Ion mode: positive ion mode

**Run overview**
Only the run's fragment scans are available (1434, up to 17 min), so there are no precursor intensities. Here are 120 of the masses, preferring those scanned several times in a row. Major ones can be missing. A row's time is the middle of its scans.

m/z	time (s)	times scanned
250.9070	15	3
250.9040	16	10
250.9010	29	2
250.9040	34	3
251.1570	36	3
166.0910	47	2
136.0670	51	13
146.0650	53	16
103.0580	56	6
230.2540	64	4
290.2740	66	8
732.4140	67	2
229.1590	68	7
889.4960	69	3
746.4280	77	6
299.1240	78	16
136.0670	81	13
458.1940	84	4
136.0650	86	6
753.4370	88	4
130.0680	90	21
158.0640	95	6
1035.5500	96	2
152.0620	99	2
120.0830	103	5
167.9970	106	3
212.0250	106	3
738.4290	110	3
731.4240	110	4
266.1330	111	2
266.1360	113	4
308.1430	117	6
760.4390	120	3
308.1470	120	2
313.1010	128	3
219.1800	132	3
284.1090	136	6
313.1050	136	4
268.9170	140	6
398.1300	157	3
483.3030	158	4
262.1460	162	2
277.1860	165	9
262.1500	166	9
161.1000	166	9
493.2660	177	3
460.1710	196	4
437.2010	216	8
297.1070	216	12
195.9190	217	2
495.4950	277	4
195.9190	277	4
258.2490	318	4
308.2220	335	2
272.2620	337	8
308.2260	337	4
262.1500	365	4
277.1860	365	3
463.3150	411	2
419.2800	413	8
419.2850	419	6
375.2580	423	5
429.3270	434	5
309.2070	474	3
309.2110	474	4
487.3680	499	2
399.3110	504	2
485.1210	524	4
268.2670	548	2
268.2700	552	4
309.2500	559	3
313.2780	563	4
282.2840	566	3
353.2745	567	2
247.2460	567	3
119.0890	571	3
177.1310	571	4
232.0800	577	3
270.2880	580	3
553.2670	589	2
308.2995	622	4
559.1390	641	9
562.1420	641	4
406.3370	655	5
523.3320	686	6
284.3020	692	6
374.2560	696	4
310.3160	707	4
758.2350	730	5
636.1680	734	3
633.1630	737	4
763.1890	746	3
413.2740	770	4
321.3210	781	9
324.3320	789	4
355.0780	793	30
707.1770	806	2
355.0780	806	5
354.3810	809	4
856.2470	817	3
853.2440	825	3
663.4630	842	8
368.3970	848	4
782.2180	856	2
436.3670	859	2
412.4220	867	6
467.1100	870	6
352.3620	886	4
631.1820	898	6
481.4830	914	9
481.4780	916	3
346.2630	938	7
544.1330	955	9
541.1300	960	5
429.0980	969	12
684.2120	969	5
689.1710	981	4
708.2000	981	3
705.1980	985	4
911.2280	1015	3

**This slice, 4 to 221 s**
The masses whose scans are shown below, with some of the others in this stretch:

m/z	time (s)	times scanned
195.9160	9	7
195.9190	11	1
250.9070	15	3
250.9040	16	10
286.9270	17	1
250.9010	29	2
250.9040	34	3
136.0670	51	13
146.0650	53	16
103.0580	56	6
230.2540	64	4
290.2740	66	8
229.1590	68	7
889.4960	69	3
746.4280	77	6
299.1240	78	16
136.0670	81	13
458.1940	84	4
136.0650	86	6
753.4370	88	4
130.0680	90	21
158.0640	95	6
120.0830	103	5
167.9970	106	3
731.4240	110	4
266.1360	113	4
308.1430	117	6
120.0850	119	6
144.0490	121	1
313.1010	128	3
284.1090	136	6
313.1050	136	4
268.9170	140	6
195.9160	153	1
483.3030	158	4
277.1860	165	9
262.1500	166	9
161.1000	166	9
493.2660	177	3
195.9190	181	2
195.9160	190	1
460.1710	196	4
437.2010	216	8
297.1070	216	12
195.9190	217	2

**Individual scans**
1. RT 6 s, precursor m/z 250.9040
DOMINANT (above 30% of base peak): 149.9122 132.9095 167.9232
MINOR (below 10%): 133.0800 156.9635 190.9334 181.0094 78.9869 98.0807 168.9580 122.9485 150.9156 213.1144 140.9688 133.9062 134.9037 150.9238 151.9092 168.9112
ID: Reads as inorganic or metal-containing ion. Estimated probability 0.80.

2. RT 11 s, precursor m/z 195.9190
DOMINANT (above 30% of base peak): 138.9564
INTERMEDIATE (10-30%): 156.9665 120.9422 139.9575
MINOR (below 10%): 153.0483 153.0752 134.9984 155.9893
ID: Reads as inorganic or metal-containing ion. Estimated probability 0.80.

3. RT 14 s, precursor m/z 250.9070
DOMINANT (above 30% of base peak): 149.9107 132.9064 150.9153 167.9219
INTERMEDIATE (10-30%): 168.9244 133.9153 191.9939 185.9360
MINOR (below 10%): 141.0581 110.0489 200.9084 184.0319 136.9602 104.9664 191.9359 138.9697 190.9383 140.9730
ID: Reads as inorganic or metal-containing ion. Estimated probability 0.80.

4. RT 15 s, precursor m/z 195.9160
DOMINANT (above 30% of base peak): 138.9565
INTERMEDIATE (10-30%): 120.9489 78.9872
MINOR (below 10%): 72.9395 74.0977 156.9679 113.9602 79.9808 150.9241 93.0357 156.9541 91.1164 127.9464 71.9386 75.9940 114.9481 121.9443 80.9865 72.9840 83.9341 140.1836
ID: Reads as inorganic or metal-containing ion. Estimated probability 0.65.

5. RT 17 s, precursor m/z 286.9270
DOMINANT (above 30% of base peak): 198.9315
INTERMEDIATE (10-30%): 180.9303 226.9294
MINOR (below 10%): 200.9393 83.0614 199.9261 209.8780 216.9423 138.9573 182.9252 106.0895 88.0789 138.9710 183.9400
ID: Reads as inorganic or metal-containing ion. A better scan would help confirm this. Estimated probability 0.59.

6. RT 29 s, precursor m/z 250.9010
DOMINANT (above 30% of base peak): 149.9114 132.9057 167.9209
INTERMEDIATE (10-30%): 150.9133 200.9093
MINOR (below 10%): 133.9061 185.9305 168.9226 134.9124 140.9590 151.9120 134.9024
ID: Reads as inorganic or metal-containing ion. Estimated probability 0.80.

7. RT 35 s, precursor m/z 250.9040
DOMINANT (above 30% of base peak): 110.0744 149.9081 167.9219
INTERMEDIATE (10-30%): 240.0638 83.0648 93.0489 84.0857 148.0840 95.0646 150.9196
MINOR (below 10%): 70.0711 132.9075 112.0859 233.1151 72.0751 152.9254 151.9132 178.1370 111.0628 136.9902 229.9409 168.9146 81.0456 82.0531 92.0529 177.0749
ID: Reads as inorganic or metal-containing ion. A better scan would help confirm this. Estimated probability 0.77.

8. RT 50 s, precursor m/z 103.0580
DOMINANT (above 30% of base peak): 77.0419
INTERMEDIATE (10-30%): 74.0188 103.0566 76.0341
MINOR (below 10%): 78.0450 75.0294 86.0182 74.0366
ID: Ion C5H11S+, likely [M+H]+ of C5H10S; structure open. Estimated probability 0.80.
Annotated peaks:
103.0566 C5H11S+ (precursor)
77.0419 C3H9S+ loss of C2H2
Chance of each structure for C5H10S [M+H]+:
Cyclopentanethiol, SC1CCCC1: 0.22
C#CS(C)(C)C: 0.03
none of these: 0.75

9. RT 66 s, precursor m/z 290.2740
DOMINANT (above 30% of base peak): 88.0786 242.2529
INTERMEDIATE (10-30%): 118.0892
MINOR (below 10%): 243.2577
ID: Best ion formula, uncertain: C16H36NO3+. Much of the strong signal is not assigned to this ion.

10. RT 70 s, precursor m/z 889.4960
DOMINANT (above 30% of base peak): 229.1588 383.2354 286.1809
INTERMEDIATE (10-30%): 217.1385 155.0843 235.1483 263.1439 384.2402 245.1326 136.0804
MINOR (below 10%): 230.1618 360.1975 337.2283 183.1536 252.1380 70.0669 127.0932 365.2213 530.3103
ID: [M+H]+ of C46H64N8O10; a weak lead is CCC(C)C(NC(=O)C1CCCN1C(=O)CNC(=O)C1CCCN1C(=O)C(Cc1ccccc1)NC(=O)C1CCCN1C(=O)C(Cc1ccc(O)cc1)NC(=O)C(N)C(C)C)C(=O)O or something close to it. Estimated probability 0.51. Class: Carboxylic acids and derivatives.
Annotated peaks:
337.2283 C22H29N2O+
286.1809 C18H24NO2+
263.1439 C19H19O+
252.1380 C17H18NO+
235.1483 C18H19+
229.1588 C16H21O+
Chance of each structure for C46H64N8O10 [M+H]+:
CCC(C)C(NC(=O)C1CCCN1C(=O)CNC(=O)C1CCCN1C(=O)C(Cc1ccccc1)NC(=O)C1CCCN1C(=O)C(Cc1ccc(O)cc1)NC(=O)C(N)C(C)C)C(=O)O: 0.37
CCC(C)C(NC(=O)C1CCCN1C(=O)CNC(=O)C1CCCN1C(=O)C(Cc1ccccc1)NC(=O)C1CCCN1C(=O)C(NC(=O)C(N)Cc1ccc(O)cc1)C(C)C)C(=O)O (in silico): 0.03
none of these: 0.60

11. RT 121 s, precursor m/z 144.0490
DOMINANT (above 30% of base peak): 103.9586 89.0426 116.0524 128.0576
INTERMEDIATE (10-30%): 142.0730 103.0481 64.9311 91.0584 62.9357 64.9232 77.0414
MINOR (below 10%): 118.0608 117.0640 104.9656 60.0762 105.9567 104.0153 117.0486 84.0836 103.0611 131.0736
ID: Best ion formula, uncertain: C6H10NOS+. A better scan would help confirm this. Much of the strong signal is not assigned to this ion.

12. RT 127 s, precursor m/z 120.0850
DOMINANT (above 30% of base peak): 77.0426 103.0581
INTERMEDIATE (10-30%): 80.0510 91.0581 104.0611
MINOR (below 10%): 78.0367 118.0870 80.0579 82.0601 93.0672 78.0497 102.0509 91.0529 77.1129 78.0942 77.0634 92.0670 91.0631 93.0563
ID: Best ion formula, uncertain: C5H14NS+. The call may need more than this one scan. Estimated probability 0.73.
Annotated peaks:
103.0581 C5H11S+ loss of NH3
91.0581 C4H11S+ loss of CH3N
78.0367 C2H8NS+ loss of C3H6
77.0426 C3H9S+ loss of C2H5N

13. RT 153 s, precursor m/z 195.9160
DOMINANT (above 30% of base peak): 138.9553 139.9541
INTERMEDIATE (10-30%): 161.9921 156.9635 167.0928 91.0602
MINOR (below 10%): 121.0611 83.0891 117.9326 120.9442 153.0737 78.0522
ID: Reads as inorganic or metal-containing ion. Estimated probability 0.80.

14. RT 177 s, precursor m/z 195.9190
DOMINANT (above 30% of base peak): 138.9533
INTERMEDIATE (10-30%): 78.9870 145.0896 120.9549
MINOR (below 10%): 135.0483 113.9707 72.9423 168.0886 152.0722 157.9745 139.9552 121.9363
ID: Reads as inorganic or metal-containing ion. Estimated probability 0.80.

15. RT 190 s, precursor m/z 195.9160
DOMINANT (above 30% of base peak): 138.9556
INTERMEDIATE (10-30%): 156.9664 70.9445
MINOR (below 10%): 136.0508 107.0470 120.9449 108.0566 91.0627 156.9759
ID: Reads as inorganic or metal-containing ion. A better scan would help confirm this. Estimated probability 0.75.

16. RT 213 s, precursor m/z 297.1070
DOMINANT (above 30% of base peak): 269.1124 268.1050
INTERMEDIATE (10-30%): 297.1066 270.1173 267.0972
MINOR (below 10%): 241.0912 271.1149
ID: Composition C20H13N2O+; not identified further. A better scan would help confirm this.

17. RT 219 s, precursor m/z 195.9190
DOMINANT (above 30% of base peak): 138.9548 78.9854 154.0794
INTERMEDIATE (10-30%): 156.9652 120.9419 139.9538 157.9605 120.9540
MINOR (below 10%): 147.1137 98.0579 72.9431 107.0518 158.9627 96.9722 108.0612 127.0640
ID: Reads as inorganic or metal-containing ion. Estimated probability 0.80.

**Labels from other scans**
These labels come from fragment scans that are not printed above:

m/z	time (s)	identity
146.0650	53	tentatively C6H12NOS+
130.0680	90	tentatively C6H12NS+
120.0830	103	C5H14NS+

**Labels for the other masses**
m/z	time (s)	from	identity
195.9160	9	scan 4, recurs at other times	probably an inorganic or metal-containing ion (perhaps background, or a peak's tail)
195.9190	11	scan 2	probably an inorganic or metal-containing ion
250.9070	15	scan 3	probably an inorganic or metal-containing ion
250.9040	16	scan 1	probably an inorganic or metal-containing ion
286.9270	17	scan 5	probably an inorganic or metal-containing ion
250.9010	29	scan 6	probably an inorganic or metal-containing ion
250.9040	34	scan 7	probably an inorganic or metal-containing ion
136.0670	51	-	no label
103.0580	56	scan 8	probably C5H10S [M+H]+
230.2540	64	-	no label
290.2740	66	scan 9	tentatively C16H36NO3+ (the spectrum may be mixed)
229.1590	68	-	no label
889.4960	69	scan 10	tentatively CCC(C)C(NC(=O)C1CCCN1C(=O)CNC(=O)C1CCCN1C(=O)C(Cc1ccccc1)NC(=O)C1CCCN1C(=O)C(Cc1ccc(O)cc1)NC(=O)C(N)C(C)C)C(=O)O or an isomer, C46H64N8O10 [M+H]+
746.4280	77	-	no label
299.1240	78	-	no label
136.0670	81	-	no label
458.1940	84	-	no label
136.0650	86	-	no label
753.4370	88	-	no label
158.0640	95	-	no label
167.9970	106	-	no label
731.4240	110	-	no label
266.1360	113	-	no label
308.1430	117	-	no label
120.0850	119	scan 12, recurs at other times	tentatively C5H14NS+ (perhaps background, or a peak's tail)
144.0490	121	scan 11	tentatively C6H10NOS+ (the spectrum may be mixed)
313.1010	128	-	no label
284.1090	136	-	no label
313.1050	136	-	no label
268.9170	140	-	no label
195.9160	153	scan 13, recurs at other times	probably an inorganic or metal-containing ion (perhaps background, or a peak's tail)
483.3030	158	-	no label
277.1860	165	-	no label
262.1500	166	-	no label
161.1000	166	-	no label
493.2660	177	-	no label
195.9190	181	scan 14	probably an inorganic or metal-containing ion
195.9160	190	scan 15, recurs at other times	probably an inorganic or metal-containing ion (perhaps background, or a peak's tail)
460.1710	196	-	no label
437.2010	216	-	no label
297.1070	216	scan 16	probably C20H13N2O+
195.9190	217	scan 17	probably an inorganic or metal-containing ion